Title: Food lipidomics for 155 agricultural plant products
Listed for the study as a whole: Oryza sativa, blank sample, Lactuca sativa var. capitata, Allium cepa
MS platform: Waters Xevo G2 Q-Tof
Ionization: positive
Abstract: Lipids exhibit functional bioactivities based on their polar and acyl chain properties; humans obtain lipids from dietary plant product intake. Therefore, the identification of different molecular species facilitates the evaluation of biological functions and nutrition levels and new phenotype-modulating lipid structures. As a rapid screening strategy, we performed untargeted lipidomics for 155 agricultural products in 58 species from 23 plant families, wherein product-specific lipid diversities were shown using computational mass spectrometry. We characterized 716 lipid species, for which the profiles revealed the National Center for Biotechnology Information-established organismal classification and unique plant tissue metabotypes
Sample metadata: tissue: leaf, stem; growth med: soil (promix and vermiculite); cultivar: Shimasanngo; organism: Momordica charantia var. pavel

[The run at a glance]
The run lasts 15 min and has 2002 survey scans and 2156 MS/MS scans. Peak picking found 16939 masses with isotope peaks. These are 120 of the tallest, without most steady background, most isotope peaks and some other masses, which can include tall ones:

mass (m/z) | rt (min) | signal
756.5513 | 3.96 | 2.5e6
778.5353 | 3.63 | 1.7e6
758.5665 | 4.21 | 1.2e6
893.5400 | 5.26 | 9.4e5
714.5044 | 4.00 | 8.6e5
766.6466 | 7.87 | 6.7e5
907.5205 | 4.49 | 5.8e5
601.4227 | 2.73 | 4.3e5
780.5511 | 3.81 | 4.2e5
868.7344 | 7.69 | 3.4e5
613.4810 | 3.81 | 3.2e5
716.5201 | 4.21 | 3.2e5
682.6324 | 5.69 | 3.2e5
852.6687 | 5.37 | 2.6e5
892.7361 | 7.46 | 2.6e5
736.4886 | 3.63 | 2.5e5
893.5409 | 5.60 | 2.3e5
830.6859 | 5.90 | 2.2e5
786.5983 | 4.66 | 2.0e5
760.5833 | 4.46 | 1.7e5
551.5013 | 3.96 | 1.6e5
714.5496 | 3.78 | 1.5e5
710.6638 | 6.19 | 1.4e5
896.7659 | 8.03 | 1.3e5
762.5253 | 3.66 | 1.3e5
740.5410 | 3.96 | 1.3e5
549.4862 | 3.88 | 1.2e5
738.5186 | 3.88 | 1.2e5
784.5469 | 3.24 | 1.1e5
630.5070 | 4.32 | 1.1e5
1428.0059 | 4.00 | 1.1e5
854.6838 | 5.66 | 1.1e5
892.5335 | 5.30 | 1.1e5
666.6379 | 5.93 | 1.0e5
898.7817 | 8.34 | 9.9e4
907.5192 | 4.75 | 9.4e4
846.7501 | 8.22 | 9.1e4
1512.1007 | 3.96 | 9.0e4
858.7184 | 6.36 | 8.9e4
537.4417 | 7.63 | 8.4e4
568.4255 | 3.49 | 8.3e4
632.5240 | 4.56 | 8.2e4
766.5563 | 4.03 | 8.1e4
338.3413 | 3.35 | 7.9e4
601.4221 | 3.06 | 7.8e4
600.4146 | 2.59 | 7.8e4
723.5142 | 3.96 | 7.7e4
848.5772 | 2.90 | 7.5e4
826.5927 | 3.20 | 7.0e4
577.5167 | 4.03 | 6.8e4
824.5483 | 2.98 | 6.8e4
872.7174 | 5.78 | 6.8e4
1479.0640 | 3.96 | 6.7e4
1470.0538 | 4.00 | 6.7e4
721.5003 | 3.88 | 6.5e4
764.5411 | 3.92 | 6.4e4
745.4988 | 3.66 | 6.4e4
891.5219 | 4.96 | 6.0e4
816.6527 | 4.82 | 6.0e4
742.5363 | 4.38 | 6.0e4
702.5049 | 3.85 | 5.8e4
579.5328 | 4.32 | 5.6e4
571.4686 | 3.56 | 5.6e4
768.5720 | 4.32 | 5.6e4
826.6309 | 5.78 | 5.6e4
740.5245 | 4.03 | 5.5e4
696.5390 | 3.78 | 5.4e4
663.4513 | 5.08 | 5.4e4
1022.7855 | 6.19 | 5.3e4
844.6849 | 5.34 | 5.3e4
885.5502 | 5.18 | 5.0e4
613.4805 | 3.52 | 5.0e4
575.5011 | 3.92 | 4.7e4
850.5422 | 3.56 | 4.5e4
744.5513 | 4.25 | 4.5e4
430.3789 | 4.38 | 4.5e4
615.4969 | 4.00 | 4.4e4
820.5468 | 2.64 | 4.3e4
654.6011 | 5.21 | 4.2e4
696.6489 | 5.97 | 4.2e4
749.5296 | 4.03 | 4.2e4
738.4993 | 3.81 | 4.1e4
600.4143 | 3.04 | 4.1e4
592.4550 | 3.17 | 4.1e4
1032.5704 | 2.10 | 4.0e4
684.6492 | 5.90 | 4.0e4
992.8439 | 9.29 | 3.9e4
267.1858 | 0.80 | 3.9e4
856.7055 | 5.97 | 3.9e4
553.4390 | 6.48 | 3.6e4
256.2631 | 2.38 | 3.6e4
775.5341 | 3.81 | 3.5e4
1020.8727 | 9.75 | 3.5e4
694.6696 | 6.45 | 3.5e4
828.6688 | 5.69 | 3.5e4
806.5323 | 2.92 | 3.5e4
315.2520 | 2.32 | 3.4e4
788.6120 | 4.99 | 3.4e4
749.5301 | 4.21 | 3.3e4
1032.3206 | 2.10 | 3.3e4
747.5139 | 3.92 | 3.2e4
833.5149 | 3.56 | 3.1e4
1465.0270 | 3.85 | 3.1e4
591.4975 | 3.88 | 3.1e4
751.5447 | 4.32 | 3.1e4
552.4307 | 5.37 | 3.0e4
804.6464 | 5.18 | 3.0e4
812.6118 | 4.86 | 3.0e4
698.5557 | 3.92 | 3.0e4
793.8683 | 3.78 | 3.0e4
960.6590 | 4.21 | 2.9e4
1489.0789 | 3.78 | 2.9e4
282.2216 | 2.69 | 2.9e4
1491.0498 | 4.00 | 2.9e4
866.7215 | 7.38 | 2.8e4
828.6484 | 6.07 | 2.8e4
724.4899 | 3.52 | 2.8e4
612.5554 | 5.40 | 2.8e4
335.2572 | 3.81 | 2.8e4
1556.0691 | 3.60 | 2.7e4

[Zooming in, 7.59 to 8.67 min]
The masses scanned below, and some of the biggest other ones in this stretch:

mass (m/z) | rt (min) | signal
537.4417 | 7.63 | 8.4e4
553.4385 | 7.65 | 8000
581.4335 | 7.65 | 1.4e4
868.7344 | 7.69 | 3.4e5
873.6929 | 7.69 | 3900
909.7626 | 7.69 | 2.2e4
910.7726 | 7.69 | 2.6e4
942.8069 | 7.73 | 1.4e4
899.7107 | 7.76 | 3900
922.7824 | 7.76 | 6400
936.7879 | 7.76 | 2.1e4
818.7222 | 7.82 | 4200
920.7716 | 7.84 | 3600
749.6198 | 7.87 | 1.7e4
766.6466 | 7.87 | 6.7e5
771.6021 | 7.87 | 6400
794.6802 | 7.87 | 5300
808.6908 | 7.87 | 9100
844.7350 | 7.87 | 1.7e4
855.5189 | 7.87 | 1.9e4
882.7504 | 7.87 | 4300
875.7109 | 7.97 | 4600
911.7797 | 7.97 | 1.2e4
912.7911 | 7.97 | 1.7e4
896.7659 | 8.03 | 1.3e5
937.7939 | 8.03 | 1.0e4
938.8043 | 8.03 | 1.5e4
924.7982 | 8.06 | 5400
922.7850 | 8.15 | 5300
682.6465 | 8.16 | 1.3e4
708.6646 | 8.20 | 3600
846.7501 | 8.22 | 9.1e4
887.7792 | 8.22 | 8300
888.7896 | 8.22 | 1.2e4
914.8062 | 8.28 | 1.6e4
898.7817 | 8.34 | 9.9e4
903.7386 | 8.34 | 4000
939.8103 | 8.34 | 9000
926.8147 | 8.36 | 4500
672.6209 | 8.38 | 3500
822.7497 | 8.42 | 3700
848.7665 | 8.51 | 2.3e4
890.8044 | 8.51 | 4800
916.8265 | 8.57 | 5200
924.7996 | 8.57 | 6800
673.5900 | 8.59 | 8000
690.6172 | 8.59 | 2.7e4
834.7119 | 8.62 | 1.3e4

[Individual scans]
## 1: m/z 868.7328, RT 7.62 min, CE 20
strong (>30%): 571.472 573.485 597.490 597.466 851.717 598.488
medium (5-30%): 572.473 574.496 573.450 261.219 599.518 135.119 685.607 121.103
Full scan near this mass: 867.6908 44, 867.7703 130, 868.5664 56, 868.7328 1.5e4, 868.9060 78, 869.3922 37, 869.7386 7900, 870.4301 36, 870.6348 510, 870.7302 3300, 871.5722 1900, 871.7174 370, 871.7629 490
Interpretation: Lipid: TG 52:6 (C55H94O6, [M+NH4]+).
Peak assignments: 571.472 C37H63O4+ | 573.450 C36H61O5+ | 573.485 C37H65O4+ | 574.496 C37H66O4+• | 597.490 C39H65O4+ | 851.717 C55H95O6+ (NH3 lost)

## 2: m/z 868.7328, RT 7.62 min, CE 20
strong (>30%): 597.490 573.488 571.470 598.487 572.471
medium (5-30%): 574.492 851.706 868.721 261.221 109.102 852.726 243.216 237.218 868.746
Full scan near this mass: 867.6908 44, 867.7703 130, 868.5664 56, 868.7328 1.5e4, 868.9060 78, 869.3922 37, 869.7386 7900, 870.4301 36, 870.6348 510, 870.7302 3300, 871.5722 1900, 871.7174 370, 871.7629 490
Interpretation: triacylglycerol; TG 52:6; C55H94O6; [M+NH4]+. Only the total of carbons and double bonds is known.
Peak assignments: 109.102 C8H13+ | 261.221 C18H29O+ | 571.470 C37H63O4+ | 573.488 C37H65O4+ | 597.490 C39H65O4+ | 868.746 C55H98NO6+ (precursor)

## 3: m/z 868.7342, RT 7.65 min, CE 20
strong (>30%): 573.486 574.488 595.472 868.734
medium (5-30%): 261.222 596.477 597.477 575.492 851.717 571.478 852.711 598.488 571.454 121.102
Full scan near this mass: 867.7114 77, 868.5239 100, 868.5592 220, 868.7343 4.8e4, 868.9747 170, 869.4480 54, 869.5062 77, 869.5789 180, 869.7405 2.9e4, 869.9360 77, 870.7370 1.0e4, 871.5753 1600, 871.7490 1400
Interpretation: [M+NH4]+ of TG 52:6, C55H94O6 (rule-based lipid annotation).
Peak assignments: 261.222 C18H29O+ | 573.486 C37H65O4+ | 595.472 C39H63O4+ | 597.477 C38H63NO4+• | 851.717 C55H95O6+ (NH3 lost) | 852.711 C54H94NO6+ (CH4 lost) | 868.734 C55H98NO6+ (precursor)

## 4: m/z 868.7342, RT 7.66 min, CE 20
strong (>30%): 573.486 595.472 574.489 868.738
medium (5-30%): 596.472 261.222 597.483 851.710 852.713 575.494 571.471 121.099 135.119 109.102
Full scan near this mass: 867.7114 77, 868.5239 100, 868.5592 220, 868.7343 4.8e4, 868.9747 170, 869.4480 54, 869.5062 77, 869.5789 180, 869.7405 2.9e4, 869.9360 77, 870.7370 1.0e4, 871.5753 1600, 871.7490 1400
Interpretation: triacylglycerol; TG 52:6; C55H94O6; [M+NH4]+. Only the total of carbons and double bonds is known.
Peak assignments: 109.102 C8H13+ | 261.222 C18H29O+ | 571.471 C37H63O4+ | 573.486 C37H65O4+ | 595.472 C39H63O4+ | 851.710 C55H95O6+ (NH3 lost) | 852.713 C54H94NO6+ (CH4 lost) | 868.738 C55H98NO6+ (precursor)

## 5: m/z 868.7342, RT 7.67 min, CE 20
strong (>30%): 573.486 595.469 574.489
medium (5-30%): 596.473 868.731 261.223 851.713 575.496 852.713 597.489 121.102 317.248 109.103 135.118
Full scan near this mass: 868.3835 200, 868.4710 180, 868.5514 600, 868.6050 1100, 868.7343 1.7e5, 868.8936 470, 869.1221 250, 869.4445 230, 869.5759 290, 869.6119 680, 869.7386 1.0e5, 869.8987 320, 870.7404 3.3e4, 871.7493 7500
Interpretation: triacylglycerol; TG 52:6; C55H94O6; [M+NH4]+.
Peak assignments: 317.248 C21H33O2+ | 573.486 C37H65O4+ | 595.469 C39H63O4+ | 597.489 C39H65O4+ | 851.713 C55H95O6+ (NH3 lost) | 868.731 C55H98NO6+ (precursor)

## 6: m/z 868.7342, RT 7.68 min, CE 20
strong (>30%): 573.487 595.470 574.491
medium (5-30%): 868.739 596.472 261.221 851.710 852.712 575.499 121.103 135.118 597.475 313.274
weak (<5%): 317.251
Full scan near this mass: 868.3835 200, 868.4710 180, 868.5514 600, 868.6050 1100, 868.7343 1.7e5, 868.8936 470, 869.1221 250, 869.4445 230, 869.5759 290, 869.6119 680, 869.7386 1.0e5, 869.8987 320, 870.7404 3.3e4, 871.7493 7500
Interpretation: Level 3: TG 52:6 | C55H94O6 | [M+NH4]+.
Peak assignments: 261.221 C18H29O+ | 313.274 C19H37O3+ | 573.487 C37H65O4+ | 595.470 C39H63O4+ | 851.710 C55H95O6+ (NH3 lost) | 852.712 C54H94NO6+ (CH4 lost) | 868.739 C55H98NO6+ (precursor)

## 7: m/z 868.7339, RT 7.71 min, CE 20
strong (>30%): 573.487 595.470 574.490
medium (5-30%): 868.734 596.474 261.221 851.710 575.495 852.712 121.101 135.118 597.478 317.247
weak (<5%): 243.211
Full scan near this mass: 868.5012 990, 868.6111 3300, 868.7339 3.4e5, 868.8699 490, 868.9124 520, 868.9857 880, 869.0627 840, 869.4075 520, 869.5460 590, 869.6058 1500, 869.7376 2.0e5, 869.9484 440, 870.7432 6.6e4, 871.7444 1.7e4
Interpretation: [M+NH4]+ of TG 52:6, C55H94O6 (rule-based lipid annotation).
Peak assignments: 135.118 C10H15+ | 243.211 C18H27+ | 261.221 C18H29O+ | 317.247 C21H33O2+ | 573.487 C37H65O4+ | 595.470 C39H63O4+ | 851.710 C55H95O6+ (NH3 lost) | 852.712 C54H94NO6+ (CH4 lost) | 868.734 C55H98NO6+ (precursor)

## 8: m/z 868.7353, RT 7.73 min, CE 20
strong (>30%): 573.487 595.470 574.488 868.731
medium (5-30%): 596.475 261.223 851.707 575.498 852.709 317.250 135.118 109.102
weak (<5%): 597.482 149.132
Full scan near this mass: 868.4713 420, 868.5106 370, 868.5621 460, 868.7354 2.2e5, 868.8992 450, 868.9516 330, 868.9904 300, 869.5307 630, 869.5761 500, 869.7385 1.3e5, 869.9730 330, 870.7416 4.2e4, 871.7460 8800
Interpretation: Lipid: TG 52:6 (C55H94O6, [M+NH4]+).
Peak assignments: 109.102 C8H13+ | 149.132 C11H17+ | 261.223 C18H29O+ | 573.487 C37H65O4+ | 595.470 C39H63O4+ | 852.709 C54H94NO6+ (CH4 lost) | 868.731 C55H98NO6+ (precursor)

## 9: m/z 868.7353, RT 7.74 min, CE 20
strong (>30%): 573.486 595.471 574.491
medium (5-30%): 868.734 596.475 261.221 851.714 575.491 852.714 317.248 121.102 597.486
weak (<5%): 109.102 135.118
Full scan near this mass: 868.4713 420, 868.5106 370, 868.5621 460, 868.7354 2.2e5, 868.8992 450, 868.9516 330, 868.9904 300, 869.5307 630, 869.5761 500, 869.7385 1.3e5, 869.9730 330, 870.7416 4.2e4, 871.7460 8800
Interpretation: Lipid: TG 52:6 (C55H94O6, [M+NH4]+).
Peak assignments: 109.102 C8H13+ | 261.221 C18H29O+ | 317.248 C21H33O2+ | 573.486 C37H65O4+ | 595.471 C39H63O4+ | 597.486 C39H65O4+ | 851.714 C55H95O6+ (NH3 lost) | 868.734 C55H98NO6+ (precursor)

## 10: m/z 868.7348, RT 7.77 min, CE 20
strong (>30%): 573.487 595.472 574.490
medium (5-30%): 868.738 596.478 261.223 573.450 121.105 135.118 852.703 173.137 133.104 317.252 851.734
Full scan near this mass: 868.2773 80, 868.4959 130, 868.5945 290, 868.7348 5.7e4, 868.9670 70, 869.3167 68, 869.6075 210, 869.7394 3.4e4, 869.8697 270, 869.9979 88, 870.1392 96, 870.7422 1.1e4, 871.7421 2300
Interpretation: [M+NH4]+ of TG 52:6, C55H94O6 (rule-based lipid annotation). Sum composition; the individual chains are not resolved.
Peak assignments: 573.450 C36H61O5+ | 573.487 C37H65O4+ | 595.472 C39H63O4+ | 852.703 C54H94NO6+ (CH4 lost) | 868.738 C55H98NO6+ (precursor)

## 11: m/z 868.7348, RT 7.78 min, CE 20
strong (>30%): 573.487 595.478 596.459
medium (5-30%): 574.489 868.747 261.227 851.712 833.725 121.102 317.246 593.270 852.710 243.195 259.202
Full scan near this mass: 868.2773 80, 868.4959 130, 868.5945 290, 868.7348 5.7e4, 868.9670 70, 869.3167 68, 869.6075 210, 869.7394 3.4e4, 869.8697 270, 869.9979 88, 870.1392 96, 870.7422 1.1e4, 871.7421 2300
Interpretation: Composition C55H98NO6+; not identified further. Likely class: Glycerolipids.
Peak assignments: 243.195 C14H27O3+ | 317.246 C21H33O2+ | 573.487 C37H65O4+ | 595.478 C35H65NO6+• | 833.725 C55H95NO4+• | 851.712 C55H95O6+ (NH3 lost) | 852.710 C54H94NO6+ (CH4 lost) | 868.747 C55H98NO6+ (precursor)

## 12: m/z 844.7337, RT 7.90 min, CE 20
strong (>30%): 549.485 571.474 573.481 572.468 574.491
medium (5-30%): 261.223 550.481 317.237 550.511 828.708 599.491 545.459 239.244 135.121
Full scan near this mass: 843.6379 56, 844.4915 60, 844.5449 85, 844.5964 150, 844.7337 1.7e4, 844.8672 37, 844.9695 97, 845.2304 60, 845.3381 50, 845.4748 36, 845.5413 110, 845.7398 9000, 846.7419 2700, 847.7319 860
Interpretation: Composition C53H98NO6+; not identified further. Likely class: Glycerolipids.
Peak assignments: 261.223 C18H29O+ | 317.237 C20H31NO2+• | 545.459 C35H61O4+ | 549.485 C35H65O4+ | 550.481 C34H64NO4+ | 550.511 C39H66O+• | 571.474 C37H63O4+ | 572.468 C36H62NO4+ | 599.491 C38H65NO4+• | 828.708 C52H94NO6+ (CH4 lost)

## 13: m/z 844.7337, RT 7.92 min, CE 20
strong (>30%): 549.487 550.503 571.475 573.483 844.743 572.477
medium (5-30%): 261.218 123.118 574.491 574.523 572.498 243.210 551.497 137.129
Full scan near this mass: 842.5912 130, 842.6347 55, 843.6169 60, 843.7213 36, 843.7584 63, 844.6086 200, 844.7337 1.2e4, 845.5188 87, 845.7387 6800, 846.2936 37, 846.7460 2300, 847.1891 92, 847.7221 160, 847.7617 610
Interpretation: [M+NH4]+ of TG 50:4, C53H94O6 (rule-based lipid annotation). Only the total of carbons and double bonds is known.
Peak assignments: 123.118 C9H15+ | 243.210 C18H27+ | 549.487 C35H65O4+ | 571.475 C37H63O4+ | 574.523 C37H68NO3+ | 844.743 C53H98NO6+ (precursor)

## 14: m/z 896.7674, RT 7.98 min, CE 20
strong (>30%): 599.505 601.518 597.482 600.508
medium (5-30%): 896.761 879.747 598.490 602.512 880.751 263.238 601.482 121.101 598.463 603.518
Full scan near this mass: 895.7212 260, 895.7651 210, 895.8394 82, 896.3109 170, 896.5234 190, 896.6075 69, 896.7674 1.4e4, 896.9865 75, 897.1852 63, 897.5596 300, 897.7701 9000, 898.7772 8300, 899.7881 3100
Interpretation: [M+NH4]+ of TG 54:6, C57H98O6 (rule-based lipid annotation). Only the total of carbons and double bonds is known.
Peak assignments: 263.238 C18H31O+ | 599.505 C39H67O4+ | 601.482 C38H65O5+ | 601.518 C39H69O4+ | 602.512 C38H68NO4+ | 879.747 C57H99O6+ (NH3 lost) | 880.751 C57H100O6+• | 896.761 C57H102NO6+ (precursor)

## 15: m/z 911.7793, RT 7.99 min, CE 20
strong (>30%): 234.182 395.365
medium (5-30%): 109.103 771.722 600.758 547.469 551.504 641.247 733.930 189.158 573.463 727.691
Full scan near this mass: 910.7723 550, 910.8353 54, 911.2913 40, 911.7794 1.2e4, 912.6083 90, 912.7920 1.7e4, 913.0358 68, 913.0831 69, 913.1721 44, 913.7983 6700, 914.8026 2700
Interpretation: Composition C57H103N2O6+; not identified further. Another ion of the same compound would help confirm this.
Peak assignments: 395.365 C24H47N2O2+ | 551.504 C35H67O4+ | 573.463 C35H61N2O4+ | 727.691 C44H91N2O5+ (C13H12O lost)

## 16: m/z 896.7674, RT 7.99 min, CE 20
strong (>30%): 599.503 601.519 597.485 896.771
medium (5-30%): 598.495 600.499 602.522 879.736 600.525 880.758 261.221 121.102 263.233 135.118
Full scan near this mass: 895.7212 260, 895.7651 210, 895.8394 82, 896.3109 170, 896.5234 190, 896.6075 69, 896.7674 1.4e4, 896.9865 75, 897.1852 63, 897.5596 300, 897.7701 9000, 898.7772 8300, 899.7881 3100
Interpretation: Composition C57H102NO6+; not identified further. Likely class: Glycerolipids.
Peak assignments: 135.118 C10H15+ | 261.221 C18H29O+ | 597.485 C39H65O4+ | 598.495 C39H66O4+• | 599.503 C39H67O4+ | 600.499 C38H66NO4+ | 601.519 C39H69O4+ | 896.771 C57H102NO6+ (precursor)

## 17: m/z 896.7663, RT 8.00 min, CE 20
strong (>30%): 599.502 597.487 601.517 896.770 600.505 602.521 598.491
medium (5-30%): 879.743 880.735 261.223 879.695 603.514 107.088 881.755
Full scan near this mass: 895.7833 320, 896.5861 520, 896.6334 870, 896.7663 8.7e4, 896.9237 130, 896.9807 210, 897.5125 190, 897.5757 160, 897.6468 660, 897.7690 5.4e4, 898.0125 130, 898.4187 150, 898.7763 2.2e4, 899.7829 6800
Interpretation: triacylglycerol; TG 54:6; C57H98O6; [M+NH4]+. Sum composition; the individual chains are not resolved.
Peak assignments: 597.487 C39H65O4+ | 599.502 C39H67O4+ | 601.517 C39H69O4+ | 879.743 C57H99O6+ (NH3 lost) | 880.735 C56H98NO6+ (CH4 lost) | 896.770 C57H102NO6+ (precursor)

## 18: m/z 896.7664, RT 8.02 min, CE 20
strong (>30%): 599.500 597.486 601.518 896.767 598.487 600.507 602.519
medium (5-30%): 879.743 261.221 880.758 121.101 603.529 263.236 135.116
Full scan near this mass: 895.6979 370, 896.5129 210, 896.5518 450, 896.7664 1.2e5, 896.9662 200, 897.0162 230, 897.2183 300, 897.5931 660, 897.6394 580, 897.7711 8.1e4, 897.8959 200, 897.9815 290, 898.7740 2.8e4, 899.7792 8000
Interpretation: Lipid: TG 54:6 (C57H98O6, [M+NH4]+). Sum composition; the individual chains are not resolved.
Peak assignments: 135.116 C10H15+ | 261.221 C18H29O+ | 263.236 C18H31O+ | 597.486 C39H65O4+ | 601.518 C39H69O4+ | 879.743 C57H99O6+ (NH3 lost) | 896.767 C57H102NO6+ (precursor)

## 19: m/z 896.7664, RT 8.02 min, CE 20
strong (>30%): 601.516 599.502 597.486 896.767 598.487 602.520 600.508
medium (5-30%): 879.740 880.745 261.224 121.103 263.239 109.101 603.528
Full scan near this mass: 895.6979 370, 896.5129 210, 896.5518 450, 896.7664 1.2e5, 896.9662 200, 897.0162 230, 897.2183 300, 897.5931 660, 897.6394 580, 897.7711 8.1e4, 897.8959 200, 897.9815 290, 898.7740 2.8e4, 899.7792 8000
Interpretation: [M+NH4]+ of TG 54:6, C57H98O6 (rule-based lipid annotation). Sum composition; the individual chains are not resolved.
Peak assignments: 109.101 C8H13+ | 597.486 C39H65O4+ | 599.502 C39H67O4+ | 600.508 C39H68O4+• | 601.516 C39H69O4+ | 879.740 C57H99O6+ (NH3 lost) | 896.767 C57H102NO6+ (precursor)

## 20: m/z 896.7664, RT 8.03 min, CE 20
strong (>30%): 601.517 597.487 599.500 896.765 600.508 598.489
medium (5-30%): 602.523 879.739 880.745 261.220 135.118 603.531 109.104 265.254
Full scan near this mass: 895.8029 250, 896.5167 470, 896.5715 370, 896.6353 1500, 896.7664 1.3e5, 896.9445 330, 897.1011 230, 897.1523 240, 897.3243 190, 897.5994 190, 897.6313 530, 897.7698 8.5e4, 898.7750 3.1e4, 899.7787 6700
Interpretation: Lipid: TG 54:6 (C57H98O6, [M+NH4]+).
Peak assignments: 135.118 C10H15+ | 265.254 C18H33O+ | 597.487 C39H65O4+ | 601.517 C39H69O4+ | 879.739 C57H99O6+ (NH3 lost) | 896.765 C57H102NO6+ (precursor)

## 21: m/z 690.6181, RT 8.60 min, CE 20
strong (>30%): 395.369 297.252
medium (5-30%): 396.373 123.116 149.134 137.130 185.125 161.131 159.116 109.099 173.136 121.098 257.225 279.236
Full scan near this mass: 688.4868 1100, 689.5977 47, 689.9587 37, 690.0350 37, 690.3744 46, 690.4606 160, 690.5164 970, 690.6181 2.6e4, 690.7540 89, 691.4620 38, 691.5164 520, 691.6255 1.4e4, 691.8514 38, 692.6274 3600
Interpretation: Best ion formula, uncertain: C47H80NO2+.

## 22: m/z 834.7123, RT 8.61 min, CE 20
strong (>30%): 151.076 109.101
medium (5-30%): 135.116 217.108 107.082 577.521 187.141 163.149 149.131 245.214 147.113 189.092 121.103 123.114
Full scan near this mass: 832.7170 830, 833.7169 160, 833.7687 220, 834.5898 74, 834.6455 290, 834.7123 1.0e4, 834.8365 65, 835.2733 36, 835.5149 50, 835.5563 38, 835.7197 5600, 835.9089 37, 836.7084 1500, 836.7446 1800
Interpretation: Low-mass fragments fit 135.116 C10H15+, 109.101 C8H13+, 107.082 C3H11N2O2+.

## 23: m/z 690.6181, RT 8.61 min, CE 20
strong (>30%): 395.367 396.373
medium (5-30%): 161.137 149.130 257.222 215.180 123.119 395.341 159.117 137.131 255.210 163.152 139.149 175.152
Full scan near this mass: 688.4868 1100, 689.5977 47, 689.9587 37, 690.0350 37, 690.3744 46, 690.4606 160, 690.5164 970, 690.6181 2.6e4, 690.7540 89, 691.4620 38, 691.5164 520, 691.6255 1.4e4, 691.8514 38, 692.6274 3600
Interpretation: Probably CE 20:4, C47H76O2, as [M+NH4]+.

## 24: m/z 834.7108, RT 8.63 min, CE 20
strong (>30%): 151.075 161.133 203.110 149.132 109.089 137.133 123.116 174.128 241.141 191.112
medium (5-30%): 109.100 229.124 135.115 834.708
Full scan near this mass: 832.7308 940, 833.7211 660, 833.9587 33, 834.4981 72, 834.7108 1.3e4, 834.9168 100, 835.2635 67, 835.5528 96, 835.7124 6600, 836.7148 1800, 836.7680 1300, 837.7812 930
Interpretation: Low-mass fragments fit 174.128 C12H16N+, 161.133 C12H17+, 137.133 C10H17+.

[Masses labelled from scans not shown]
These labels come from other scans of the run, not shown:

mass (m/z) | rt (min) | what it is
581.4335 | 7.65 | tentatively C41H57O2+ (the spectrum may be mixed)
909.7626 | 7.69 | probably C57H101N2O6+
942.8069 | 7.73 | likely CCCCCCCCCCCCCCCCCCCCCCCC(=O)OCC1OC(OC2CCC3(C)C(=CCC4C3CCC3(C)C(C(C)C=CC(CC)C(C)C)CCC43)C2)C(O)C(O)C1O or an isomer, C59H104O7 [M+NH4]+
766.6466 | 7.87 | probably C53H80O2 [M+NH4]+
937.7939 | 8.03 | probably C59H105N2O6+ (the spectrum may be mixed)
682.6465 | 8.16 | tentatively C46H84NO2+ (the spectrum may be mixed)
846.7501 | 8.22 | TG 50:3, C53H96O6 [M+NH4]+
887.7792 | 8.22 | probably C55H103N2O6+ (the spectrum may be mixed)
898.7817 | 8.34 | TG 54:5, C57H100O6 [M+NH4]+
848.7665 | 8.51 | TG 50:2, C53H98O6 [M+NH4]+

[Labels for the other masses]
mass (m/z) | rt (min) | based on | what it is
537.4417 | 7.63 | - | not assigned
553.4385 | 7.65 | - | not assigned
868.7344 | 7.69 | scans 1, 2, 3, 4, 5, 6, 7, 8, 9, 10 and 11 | TG 52:6, C55H94O6 [M+NH4]+
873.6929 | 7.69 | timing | probably [M+Na]+ of the molecule that gives 868.7344 (TG 52:6)
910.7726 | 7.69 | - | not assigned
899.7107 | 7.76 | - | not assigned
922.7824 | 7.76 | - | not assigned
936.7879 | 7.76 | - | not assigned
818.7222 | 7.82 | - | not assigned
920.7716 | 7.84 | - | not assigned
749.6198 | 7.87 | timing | probably [M+H]+ of the molecule that gives 766.6466 (C53H80O2)
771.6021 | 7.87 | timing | probably [M+Na]+ of the molecule that gives 766.6466 (C53H80O2)
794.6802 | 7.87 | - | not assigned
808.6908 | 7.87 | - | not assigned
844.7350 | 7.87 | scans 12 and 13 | TG 50:4, C53H94O6 [M+NH4]+
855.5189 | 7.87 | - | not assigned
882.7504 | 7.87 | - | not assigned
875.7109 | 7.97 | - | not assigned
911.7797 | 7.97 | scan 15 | probably C57H103N2O6+
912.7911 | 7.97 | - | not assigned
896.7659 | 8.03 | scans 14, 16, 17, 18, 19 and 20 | TG 54:6, C57H98O6 [M+NH4]+
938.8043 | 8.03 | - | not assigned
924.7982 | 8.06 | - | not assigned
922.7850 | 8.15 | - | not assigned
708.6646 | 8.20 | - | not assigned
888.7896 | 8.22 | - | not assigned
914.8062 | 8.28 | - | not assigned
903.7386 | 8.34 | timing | probably [M+Na]+ of the molecule that gives 898.7817 (TG 54:5)
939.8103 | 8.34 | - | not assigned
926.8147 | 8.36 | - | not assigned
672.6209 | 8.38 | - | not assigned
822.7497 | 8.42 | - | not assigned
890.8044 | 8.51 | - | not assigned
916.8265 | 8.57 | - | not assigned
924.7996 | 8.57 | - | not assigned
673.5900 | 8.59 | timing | probably [M+H]+ of the molecule that gives 690.6172 (likely CE 20:4)
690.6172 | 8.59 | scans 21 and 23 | likely CE 20:4, C47H76O2 [M+NH4]+
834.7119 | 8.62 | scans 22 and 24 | not assigned

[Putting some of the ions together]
- At 7.69 min, 2 masses probably come from one molecule, TG 52:6 (C55H94O6): 868.7344 [M+NH4]+ and 873.6929 [M+Na]+.
- At 7.87 min, 3 masses probably come from one molecule, C53H80O2: 766.6466 [M+NH4]+, 749.6198 [M+H]+ and 771.6021 [M+Na]+.
- At 8.34 min, 2 masses probably come from one molecule, TG 54:5 (C57H100O6): 898.7817 [M+NH4]+ and 903.7386 [M+Na]+.
- At 8.59 min, 2 masses probably come from one molecule, likely CE 20:4 (C47H76O2): 690.6172 [M+NH4]+ and 673.5900 [M+H]+.